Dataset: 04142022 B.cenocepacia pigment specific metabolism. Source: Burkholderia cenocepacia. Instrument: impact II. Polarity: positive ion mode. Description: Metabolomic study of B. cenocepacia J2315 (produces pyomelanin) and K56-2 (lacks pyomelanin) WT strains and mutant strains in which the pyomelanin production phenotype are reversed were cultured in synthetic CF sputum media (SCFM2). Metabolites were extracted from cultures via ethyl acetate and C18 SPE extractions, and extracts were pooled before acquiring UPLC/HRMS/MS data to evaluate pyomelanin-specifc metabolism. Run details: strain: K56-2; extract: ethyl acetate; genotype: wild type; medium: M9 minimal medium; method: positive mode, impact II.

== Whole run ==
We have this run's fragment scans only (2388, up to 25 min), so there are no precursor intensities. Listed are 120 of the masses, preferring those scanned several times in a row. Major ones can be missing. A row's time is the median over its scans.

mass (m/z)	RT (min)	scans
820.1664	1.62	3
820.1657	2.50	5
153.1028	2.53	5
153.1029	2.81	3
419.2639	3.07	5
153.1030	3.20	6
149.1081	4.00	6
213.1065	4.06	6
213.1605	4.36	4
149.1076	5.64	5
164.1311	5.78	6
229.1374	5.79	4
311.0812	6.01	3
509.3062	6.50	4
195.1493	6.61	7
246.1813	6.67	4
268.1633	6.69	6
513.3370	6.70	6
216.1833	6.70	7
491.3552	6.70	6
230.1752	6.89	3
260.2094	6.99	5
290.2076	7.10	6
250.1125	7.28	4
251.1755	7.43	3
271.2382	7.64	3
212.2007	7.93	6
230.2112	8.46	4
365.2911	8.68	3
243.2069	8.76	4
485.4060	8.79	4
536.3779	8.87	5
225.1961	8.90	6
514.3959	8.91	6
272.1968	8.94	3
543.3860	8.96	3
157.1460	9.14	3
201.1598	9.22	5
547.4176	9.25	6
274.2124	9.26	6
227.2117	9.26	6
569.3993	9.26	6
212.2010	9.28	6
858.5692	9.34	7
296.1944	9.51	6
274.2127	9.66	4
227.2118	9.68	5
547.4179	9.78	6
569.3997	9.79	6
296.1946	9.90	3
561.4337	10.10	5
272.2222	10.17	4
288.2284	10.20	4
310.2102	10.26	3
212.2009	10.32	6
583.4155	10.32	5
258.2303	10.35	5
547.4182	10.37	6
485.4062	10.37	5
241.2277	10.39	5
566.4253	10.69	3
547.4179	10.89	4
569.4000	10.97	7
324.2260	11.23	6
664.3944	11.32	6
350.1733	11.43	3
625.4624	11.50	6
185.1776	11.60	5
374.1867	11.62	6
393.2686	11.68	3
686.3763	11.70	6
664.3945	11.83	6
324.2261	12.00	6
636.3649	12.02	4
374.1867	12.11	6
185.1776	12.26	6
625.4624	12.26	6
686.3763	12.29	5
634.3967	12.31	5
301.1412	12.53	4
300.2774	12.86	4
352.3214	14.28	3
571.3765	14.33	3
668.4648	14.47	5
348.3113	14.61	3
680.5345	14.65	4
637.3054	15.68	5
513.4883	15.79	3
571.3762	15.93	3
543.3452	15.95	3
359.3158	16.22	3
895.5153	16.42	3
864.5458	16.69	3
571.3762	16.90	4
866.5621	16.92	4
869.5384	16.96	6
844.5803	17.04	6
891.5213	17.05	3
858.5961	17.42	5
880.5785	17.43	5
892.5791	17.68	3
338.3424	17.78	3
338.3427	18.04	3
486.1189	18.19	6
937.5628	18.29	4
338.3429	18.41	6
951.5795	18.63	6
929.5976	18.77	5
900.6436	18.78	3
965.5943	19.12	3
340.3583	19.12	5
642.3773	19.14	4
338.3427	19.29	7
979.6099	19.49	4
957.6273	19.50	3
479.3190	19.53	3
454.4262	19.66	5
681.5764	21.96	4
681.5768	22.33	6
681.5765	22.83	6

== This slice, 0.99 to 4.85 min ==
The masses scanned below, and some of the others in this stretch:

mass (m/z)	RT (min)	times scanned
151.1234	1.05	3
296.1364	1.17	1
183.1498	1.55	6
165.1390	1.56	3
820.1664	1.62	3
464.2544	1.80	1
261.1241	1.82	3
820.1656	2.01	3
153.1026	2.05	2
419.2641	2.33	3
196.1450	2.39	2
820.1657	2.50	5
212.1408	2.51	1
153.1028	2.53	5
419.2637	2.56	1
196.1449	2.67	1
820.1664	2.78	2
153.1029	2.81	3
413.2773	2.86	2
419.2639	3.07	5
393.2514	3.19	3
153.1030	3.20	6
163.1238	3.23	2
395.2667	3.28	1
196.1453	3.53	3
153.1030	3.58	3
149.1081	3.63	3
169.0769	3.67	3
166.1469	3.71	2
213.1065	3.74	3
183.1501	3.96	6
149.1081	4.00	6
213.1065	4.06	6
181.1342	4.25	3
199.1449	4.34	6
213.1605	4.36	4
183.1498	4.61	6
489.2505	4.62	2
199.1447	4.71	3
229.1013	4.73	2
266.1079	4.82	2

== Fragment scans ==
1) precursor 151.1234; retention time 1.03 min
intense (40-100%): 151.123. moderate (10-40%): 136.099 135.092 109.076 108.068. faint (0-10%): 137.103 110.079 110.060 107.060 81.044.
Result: Ion C9H15N2+, likely [M+H]+ of C9H14N2; structure open.
Peaks:
- 81.044: C4H5N2+ (C5H10 lost)
- 107.060: C6H7N2+ (C3H8 lost)
- 108.068: C6H8N2+•
- 109.076: C6H9N2+ (C3H6 lost)
- 135.092: C8H11N2+ (CH4 lost)
- 136.099: C8H12N2+•
- 151.123: C9H15N2+ (precursor)

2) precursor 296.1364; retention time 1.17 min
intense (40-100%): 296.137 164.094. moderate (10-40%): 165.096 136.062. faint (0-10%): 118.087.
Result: Ion C12H18N5O4+, likely [M+H]+ of C12H17N5O4; structure open. Class: Purine nucleosides.
Ranked candidates for C12H17N5O4 [M+H]+:
- n6-ethyladenosine, CCNc1ncnc2c1ncn2C1OC(CO)C(O)C1O, p=38%
- other, p=62%
Peaks:
- 118.087: C5H12NO2+
- 136.062: C5H6N5+
- 164.094: C7H10N5+
- 296.137: C12H18N5O4+ (precursor)

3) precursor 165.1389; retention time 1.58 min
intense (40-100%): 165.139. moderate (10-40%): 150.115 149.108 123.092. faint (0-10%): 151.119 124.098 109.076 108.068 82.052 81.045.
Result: Ion C10H17N2+, likely [M+H]+ of C10H16N2; structure open.
Ranked candidates for C10H16N2 [M+H]+:
- CC(C)c1cnc2n1CCCC2, p=7%
- 2,5-Diisopropyl-pyrazine, CC(C)c1cnc(C(C)C)cn1, p=4%
- other, p=89%
Peaks:
- 81.045: C4H5N2+ (C6H12 lost)
- 123.092: C7H11N2+ (C3H6 lost)
- 149.108: C9H13N2+ (CH4 lost)
- 150.115: C9H14N2+•
- 165.139: C10H17N2+ (precursor)

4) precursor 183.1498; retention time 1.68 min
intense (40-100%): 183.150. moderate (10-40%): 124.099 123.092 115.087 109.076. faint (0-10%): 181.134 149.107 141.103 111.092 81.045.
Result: The ion is C10H19N2O+.
Peaks:
- 81.045: C4H5N2+
- 109.076: C6H9N2+ (C4H10O lost)
- 111.092: C6H11N2+ (C4H8O lost)
- 115.087: C5H11N2O+ (C5H8 lost)
- 123.092: C7H11N2+ (C3H8O lost)
- 141.103: C7H13N2O+ (C3H6 lost)
- 149.107: C9H13N2+
- 183.150: C10H19N2O+ (precursor)

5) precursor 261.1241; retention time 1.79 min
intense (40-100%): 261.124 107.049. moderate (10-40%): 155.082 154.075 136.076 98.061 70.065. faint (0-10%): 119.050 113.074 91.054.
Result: [M+H]+, C14H16N2O3, O=C1C(Cc2ccc(O)cc2)N=C(O)C2CCCN12, cyclo(tyrosyl-prolyl) [level 2] Regioisomers cannot be ruled out by MS2. (Organic acids and derivatives / Carboxylic acids and derivatives).
Peaks:
- 70.065: C4H8N+ pyrrolinium (proline/pyrrolidine immonium)
- 91.054: C7H7+ benzyl/tropylium
- 98.061: C5H8NO+
- 107.049: C7H7O+ hydroxybenzyl
- 119.050: C8H7O+
- 136.076: C8H10NO+ tyrosine immonium
- 155.082: C7H11N2O2+ from *C1N=C(O)C2CCCN2C1=O
- 261.124: C14H17N2O3+ (precursor)

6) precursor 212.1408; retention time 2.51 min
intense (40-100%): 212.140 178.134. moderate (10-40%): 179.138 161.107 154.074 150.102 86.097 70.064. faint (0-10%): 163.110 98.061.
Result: By mass alone: 150.102 C8H12N3+, 98.061 C5H8NO+, 86.097 C5H12N+, 70.064 C4H8N+. Tentative formulas, best first: C10H18N3O2+ 0.15.

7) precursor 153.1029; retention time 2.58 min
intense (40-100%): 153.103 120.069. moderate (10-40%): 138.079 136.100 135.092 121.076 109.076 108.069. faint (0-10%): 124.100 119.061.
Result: The ion is C8H13N2O+.
Peaks:
- 108.069: C6H8N2+•
- 109.076: C6H9N2+ (C2H4O lost)
- 119.061: C7H7N2+
- 120.069: C7H8N2+•
- 121.076: C7H9N2+ (CH4O lost)
- 135.092: C8H11N2+ (H2O lost)
- 136.100: C8H12N2+•
- 138.079: C7H10N2O+•
- 153.103: C8H13N2O+ (precursor)

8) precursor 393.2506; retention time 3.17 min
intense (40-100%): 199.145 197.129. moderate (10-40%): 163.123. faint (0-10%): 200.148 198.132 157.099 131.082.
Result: The ion at 197.129 would be the monomer if this is a proton-bound dimer. Tentative formulas, best first: C20H33N4O4+ 0.13.

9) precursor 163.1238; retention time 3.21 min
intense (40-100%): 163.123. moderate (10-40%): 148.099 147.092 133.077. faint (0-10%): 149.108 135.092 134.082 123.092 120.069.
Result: Ion C10H15N2+, likely [M+H]+ of C10H14N2; structure open.
Peaks:
- 123.092: C7H11N2+ (C3H4 lost)
- 133.077: C8H9N2+ (C2H6 lost)
- 135.092: C8H11N2+ (C2H4 lost)
- 147.092: C9H11N2+ (CH4 lost)
- 148.099: C9H12N2+•
- 149.108: C9H13N2+ (CH2 lost)
- 163.123: C10H15N2+ (precursor)

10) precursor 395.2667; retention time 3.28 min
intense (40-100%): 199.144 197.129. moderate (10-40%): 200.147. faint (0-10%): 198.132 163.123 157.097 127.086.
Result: Best ion formula, uncertain: C20H35N4O4+.
Peaks:
- 163.123: C10H15N2+
- 197.129: C10H17N2O2+
- 199.144: C10H19N2O2+

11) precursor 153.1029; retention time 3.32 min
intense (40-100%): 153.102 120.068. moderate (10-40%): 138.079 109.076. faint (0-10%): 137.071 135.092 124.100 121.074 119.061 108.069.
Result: The ion is C8H13N2O+.
Peaks:
- 109.076: C6H9N2+ (C2H4O lost)
- 119.061: C7H7N2+
- 120.068: C7H8N2+•
- 135.092: C8H11N2+ (H2O lost)
- 137.071: C7H9N2O+ (CH4 lost)
- 138.079: C7H10N2O+•
- 153.102: C8H13N2O+ (precursor)

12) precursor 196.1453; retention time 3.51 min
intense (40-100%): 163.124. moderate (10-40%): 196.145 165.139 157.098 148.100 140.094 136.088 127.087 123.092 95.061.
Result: Ion C10H18N3O+, likely [M+H]+ of C10H17N3O; structure open.
Peaks:
- 95.061: C5H7N2+
- 123.092: C7H11N2+ (C3H7NO lost)
- 127.087: C6H11N2O+ (C4H7N lost)
- 136.088: C7H10N3+ (C3H8O lost)
- 148.100: C9H12N2+•
- 196.145: C10H18N3O+ (precursor)

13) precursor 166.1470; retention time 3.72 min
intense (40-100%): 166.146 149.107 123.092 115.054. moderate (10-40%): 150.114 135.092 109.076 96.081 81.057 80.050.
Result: By mass alone: 123.092 C7H11N2+, 109.076 C6H9N2+, 96.081 C6H10N+.

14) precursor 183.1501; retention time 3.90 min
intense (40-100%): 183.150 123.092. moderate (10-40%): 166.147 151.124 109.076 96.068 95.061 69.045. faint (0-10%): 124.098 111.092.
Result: The ion is C10H19N2O+.
Peaks:
- 69.045: C3H5N2+
- 95.061: C5H7N2+ (C5H12O lost)
- 109.076: C6H9N2+ (C4H10O lost)
- 111.092: C6H11N2+ (C4H8O lost)
- 123.092: C7H11N2+ (C3H8O lost)
- 151.124: C9H15N2+ (CH4O lost)
- 183.150: C10H19N2O+ (precursor)

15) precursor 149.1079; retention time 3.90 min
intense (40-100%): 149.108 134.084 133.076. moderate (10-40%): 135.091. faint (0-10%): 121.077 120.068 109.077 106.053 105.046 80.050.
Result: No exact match. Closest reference: Diethylmethyl pyrazine, CCc1ncc(C)nc1CC ([M+H]+ 151.1230), shifted by -2.0157 (-H2). Ion C9H13N2+, neutral C9H12N2. Suggests two fewer hydrogens (one more ring or double bond).
Peaks:
- 80.050: C5H6N+ (C4H7N lost)
- 105.046: C6H5N2+ (C3H8 lost)
- 121.077: C7H9N2+ (C2H4 lost)
- 133.076: C8H9N2+ (CH4 lost)
- 134.084: C8H10N2+•
- 135.091: C8H11N2+ (CH2 lost)
- 149.108: C9H13N2+ (precursor)

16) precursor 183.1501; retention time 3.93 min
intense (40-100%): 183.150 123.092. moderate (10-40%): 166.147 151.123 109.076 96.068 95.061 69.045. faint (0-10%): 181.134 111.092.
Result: The ion is C10H19N2O+.
Peaks:
- 69.045: C3H5N2+
- 95.061: C5H7N2+ (C5H12O lost)
- 109.076: C6H9N2+ (C4H10O lost)
- 111.092: C6H11N2+ (C4H8O lost)
- 123.092: C7H11N2+ (C3H8O lost)
- 151.123: C9H15N2+ (CH4O lost)
- 183.150: C10H19N2O+ (precursor)

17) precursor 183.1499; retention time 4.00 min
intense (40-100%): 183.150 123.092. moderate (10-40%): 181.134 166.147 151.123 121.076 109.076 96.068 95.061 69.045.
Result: The ion is C10H19N2O+.
Peaks:
- 69.045: C3H5N2+
- 95.061: C5H7N2+ (C5H12O lost)
- 109.076: C6H9N2+ (C4H10O lost)
- 121.076: C7H9N2+
- 123.092: C7H11N2+ (C3H8O lost)
- 151.123: C9H15N2+ (CH4O lost)
- 183.150: C10H19N2O+ (precursor)

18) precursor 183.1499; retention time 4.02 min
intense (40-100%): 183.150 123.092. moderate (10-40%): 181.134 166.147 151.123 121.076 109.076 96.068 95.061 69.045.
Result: The ion is C10H19N2O+.
Peaks:
- 69.045: C3H5N2+
- 95.061: C5H7N2+ (C5H12O lost)
- 109.076: C6H9N2+ (C4H10O lost)
- 121.076: C7H9N2+
- 123.092: C7H11N2+ (C3H8O lost)
- 151.123: C9H15N2+ (CH4O lost)
- 183.150: C10H19N2O+ (precursor)

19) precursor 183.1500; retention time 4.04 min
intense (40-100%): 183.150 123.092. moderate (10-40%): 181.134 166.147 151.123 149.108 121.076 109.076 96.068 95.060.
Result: The ion is C10H19N2O+.
Peaks:
- 95.060: C5H7N2+ (C5H12O lost)
- 109.076: C6H9N2+ (C4H10O lost)
- 121.076: C7H9N2+
- 123.092: C7H11N2+ (C3H8O lost)
- 149.108: C9H13N2+
- 151.123: C9H15N2+ (CH4O lost)
- 183.150: C10H19N2O+ (precursor)

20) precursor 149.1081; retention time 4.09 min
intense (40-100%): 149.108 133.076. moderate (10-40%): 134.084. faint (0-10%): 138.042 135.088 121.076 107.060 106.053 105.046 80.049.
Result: Level 3: related to the [M+H]+ ion of 2,3-Diethylpyrazine, CCc1nccnc1CC, with +C (+12.0000 Da). So [M+H]+ of C9H12N2.
Peaks:
- 80.049: C5H6N+ (C4H7N lost)
- 105.046: C6H5N2+ (C3H8 lost)
- 107.060: C6H7N2+ (C3H6 lost)
- 121.076: C7H9N2+ (C2H4 lost)
- 133.076: C8H9N2+ (CH4 lost)
- 134.084: C8H10N2+•
- 149.108: C9H13N2+ (precursor)

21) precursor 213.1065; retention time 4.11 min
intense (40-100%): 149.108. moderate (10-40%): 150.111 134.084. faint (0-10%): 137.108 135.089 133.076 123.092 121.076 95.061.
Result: Best ion formula, uncertain: C10H17N2OS+.
Peaks:
- 133.076: C8H9N2+
- 134.084: C8H10N2+•
- 149.108: C9H13N2+ (CH4OS lost)

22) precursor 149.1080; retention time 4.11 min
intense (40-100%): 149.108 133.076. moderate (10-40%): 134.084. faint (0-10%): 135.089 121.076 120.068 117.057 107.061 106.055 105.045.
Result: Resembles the [M+H]+ spectrum of 2,3-Diethylpyrazine (CCc1nccnc1CC, m/z 137.1073); the precursor differs by +C. Likely C9H12N2, observed as [M+H]+.
Peaks:
- 105.045: C6H5N2+ (C3H8 lost)
- 107.061: C6H7N2+ (C3H6 lost)
- 121.076: C7H9N2+ (C2H4 lost)
- 133.076: C8H9N2+ (CH4 lost)
- 134.084: C8H10N2+•
- 149.108: C9H13N2+ (precursor)

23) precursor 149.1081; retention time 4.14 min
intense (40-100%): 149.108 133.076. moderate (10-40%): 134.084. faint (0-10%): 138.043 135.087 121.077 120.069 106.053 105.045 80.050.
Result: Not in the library, but it fragments like 2,3-Diethylpyrazine (CCc1nccnc1CC) offset by +12.0000 = +C. So [M+H]+ of C9H12N2.
Peaks:
- 80.050: C5H6N+ (C4H7N lost)
- 105.045: C6H5N2+ (C3H8 lost)
- 121.077: C7H9N2+ (C2H4 lost)
- 133.076: C8H9N2+ (CH4 lost)
- 134.084: C8H10N2+•
- 149.108: C9H13N2+ (precursor)

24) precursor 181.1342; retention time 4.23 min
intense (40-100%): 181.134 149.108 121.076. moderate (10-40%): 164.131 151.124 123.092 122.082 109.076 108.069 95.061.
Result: The ion is C10H17N2O+.
Peaks:
- 95.061: C5H7N2+ (C5H10O lost)
- 108.069: C6H8N2+•
- 109.076: C6H9N2+ (C4H8O lost)
- 121.076: C7H9N2+ (C3H8O lost)
- 123.092: C7H11N2+ (C3H6O lost)
- 149.108: C9H13N2+ (CH4O lost)
- 151.124: C9H15N2+ (CH2O lost)
- 164.131: C10H16N2+•
- 181.134: C10H17N2O+ (precursor)

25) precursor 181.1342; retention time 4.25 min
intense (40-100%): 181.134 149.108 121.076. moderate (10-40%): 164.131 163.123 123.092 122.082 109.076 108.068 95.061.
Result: The ion is C10H17N2O+.
Peaks:
- 95.061: C5H7N2+ (C5H10O lost)
- 108.068: C6H8N2+•
- 109.076: C6H9N2+ (C4H8O lost)
- 121.076: C7H9N2+ (C3H8O lost)
- 123.092: C7H11N2+ (C3H6O lost)
- 149.108: C9H13N2+ (CH4O lost)
- 163.123: C10H15N2+ (H2O lost)
- 164.131: C10H16N2+•
- 181.134: C10H17N2O+ (precursor)

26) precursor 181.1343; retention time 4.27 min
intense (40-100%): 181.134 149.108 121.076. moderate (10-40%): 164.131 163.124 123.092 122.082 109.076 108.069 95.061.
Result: The ion is C10H17N2O+.
Peaks:
- 95.061: C5H7N2+ (C5H10O lost)
- 108.069: C6H8N2+•
- 109.076: C6H9N2+ (C4H8O lost)
- 121.076: C7H9N2+ (C3H8O lost)
- 123.092: C7H11N2+ (C3H6O lost)
- 149.108: C9H13N2+ (CH4O lost)
- 163.124: C10H15N2+ (H2O lost)
- 164.131: C10H16N2+•
- 181.134: C10H17N2O+ (precursor)

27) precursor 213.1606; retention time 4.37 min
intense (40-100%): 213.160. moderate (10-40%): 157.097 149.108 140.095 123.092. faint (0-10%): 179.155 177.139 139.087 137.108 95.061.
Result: Best ion formula, uncertain: C11H21N2O2+.
Peaks:
- 95.061: C5H7N2+
- 123.092: C7H11N2+ (C4H10O2 lost)
- 137.108: C8H13N2+ (C3H8O2 lost)
- 139.087: C7H11N2O+ (C4H10O lost)
- 149.108: C9H13N2+
- 157.097: C7H13N2O2+ (C4H8 lost)
- 177.139: C11H17N2+ (2 H2O lost)
- 213.160: C11H21N2O2+ (precursor)

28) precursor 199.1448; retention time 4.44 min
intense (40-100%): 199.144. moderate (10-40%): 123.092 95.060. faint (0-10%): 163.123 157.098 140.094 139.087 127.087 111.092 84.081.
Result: Best ion formula, uncertain: C10H19N2O2+.
Peaks:
- 84.081: C5H10N+
- 95.060: C5H7N2+
- 111.092: C6H11N2+ (C4H8O2 lost)
- 123.092: C7H11N2+ (C3H8O2 lost)
- 127.087: C6H11N2O+ (C4H8O lost)
- 139.087: C7H11N2O+ (C3H8O lost)
- 157.098: C7H13N2O2+ (C3H6 lost)
- 163.123: C10H15N2+ (2 H2O lost)
- 199.144: C10H19N2O2+ (precursor)

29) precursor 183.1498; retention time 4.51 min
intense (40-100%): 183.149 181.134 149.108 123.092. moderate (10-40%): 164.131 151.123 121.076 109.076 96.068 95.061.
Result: The ion is C10H19N2O+.
Peaks:
- 95.061: C5H7N2+ (C5H12O lost)
- 109.076: C6H9N2+ (C4H10O lost)
- 121.076: C7H9N2+
- 123.092: C7H11N2+ (C3H8O lost)
- 149.108: C9H13N2+
- 151.123: C9H15N2+ (CH4O lost)
- 164.131: C10H16N2+•
- 183.149: C10H19N2O+ (precursor)

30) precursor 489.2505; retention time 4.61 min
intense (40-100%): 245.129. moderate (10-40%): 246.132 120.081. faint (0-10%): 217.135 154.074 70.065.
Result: The ion is C28H33N4O4+. Class: Carboxylic acids and derivatives.
Peaks:
- 70.065: C4H8N+
- 120.081: C8H10N+
- 245.129: C14H17N2O2+

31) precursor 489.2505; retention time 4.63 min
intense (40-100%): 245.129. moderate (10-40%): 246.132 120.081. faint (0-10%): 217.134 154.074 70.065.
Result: The ion is C28H33N4O4+. Class: Carboxylic acids and derivatives.
Peaks:
- 70.065: C4H8N+
- 120.081: C8H10N+
- 245.129: C14H17N2O2+

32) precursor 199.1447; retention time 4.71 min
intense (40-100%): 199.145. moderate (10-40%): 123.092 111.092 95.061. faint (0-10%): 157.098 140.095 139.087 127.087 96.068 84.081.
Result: Best ion formula, uncertain: C10H19N2O2+.
Peaks:
- 84.081: C5H10N+
- 95.061: C5H7N2+
- 111.092: C6H11N2+ (C4H8O2 lost)
- 123.092: C7H11N2+ (C3H8O2 lost)
- 127.087: C6H11N2O+ (C4H8O lost)
- 139.087: C7H11N2O+ (C3H8O lost)
- 157.098: C7H13N2O2+ (C3H6 lost)
- 199.145: C10H19N2O2+ (precursor)

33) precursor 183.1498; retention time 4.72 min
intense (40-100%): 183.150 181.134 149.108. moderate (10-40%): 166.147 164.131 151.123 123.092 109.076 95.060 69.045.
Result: The ion is C10H19N2O+.
Peaks:
- 69.045: C3H5N2+
- 95.060: C5H7N2+ (C5H12O lost)
- 109.076: C6H9N2+ (C4H10O lost)
- 123.092: C7H11N2+ (C3H8O lost)
- 149.108: C9H13N2+
- 151.123: C9H15N2+ (CH4O lost)
- 164.131: C10H16N2+•
- 183.150: C10H19N2O+ (precursor)

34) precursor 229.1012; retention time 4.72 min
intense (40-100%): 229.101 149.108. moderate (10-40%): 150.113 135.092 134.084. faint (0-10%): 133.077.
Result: Tentative formulas, best first: C10H17N2O2S+ 0.52. If right, neutral C10H16N2O2S, [M+H]+. If C10H17N2O2S+: assigned product ions: 149.108 C9H13N2+, 135.092 C8H11N2+, 133.077 C8H9N2+.

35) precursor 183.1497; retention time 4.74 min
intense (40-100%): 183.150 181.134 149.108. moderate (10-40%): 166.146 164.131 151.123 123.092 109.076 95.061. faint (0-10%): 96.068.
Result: The ion is C10H19N2O+.
Peaks:
- 95.061: C5H7N2+ (C5H12O lost)
- 109.076: C6H9N2+ (C4H10O lost)
- 123.092: C7H11N2+ (C3H8O lost)
- 149.108: C9H13N2+
- 151.123: C9H15N2+ (CH4O lost)
- 164.131: C10H16N2+•
- 183.150: C10H19N2O+ (precursor)

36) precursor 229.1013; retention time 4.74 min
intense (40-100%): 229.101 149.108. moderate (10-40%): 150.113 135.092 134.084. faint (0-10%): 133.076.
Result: By mass alone: 135.092 C8H11N2+. Tentative formulas, best first: C10H17N2O2S+ 0.34.

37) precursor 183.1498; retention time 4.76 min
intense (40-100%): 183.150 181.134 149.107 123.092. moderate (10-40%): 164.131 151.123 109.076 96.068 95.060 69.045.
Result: The ion is C10H19N2O+.
Peaks:
- 69.045: C3H5N2+
- 95.060: C5H7N2+ (C5H12O lost)
- 109.076: C6H9N2+ (C4H10O lost)
- 123.092: C7H11N2+ (C3H8O lost)
- 149.107: C9H13N2+
- 151.123: C9H15N2+ (CH4O lost)
- 164.131: C10H16N2+•
- 183.150: C10H19N2O+ (precursor)

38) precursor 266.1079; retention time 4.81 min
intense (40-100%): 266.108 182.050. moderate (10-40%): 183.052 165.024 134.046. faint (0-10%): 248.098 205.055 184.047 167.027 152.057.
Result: [M+H]+ of C11H15N5OS, probably CSc1nc(NCC=C(C)CO)c2[nH]cnc2n1. Class: Imidazopyrimidines.
Ranked candidates for C11H15N5OS [M+H]+:
- CSc1nc(NCC=C(C)CO)c2[nH]cnc2n1, p=73%
- other, p=27%
Peaks:
- 134.046: C5H4N5+
- 165.024: C6H5N4S+ from *c1nc(SC)nc2nc[nH]c12
- 182.050: C6H8N5S+ from *Nc1nc(SC)nc2nc[nH]c12
- 248.098: C11H14N5S+ (H2O lost)
- 266.108: C11H16N5OS+ (precursor)

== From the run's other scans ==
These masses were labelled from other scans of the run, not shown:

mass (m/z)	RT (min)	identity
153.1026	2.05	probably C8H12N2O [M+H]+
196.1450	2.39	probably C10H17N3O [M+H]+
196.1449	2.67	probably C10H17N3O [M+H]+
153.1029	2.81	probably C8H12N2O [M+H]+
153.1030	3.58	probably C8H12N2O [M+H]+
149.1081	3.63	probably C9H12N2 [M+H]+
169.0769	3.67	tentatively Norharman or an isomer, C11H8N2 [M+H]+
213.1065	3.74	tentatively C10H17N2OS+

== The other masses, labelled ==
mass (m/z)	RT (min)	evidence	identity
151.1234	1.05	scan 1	probably C9H14N2 [M+H]+
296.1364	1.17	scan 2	probably C12H17N5O4 [M+H]+
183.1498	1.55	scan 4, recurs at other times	C10H19N2O+ (perhaps background, or a peak's tail)
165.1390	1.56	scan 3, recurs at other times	probably C10H16N2 [M+H]+ (perhaps background, or a peak's tail)
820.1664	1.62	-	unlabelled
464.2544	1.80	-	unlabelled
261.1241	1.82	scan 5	putatively cyclo(tyrosyl-prolyl), C14H16N2O3 [M+H]+
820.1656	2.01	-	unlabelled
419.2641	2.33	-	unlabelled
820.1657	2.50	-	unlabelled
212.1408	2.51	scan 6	unlabelled
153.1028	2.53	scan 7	C8H13N2O+
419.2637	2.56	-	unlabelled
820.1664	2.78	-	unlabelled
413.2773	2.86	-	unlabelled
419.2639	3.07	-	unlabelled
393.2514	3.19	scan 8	unlabelled
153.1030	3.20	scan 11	C8H13N2O+
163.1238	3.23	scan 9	probably C10H14N2 [M+H]+
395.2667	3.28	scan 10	tentatively C20H35N4O4+
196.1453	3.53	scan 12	probably C10H17N3O [M+H]+
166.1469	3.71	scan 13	unlabelled
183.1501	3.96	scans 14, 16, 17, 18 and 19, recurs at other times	C10H19N2O+ (perhaps background, or a peak's tail)
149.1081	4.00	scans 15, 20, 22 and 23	probably C9H12N2 [M+H]+
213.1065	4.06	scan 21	tentatively C10H17N2OS+
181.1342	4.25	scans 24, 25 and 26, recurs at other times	C10H17N2O+ (perhaps background, or a peak's tail)
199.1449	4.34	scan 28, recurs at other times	tentatively C10H19N2O2+ (perhaps background, or a peak's tail)
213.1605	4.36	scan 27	tentatively C11H21N2O2+
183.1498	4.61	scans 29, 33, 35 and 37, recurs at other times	C10H19N2O+ (perhaps background, or a peak's tail)
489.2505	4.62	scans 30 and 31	C28H33N4O4+
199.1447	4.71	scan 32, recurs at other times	tentatively C10H19N2O2+ (perhaps background, or a peak's tail)
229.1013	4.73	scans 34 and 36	unlabelled
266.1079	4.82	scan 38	likely CSc1nc(NCC=C(C)CO)c2[nH]cnc2n1, C11H15N5OS [M+H]+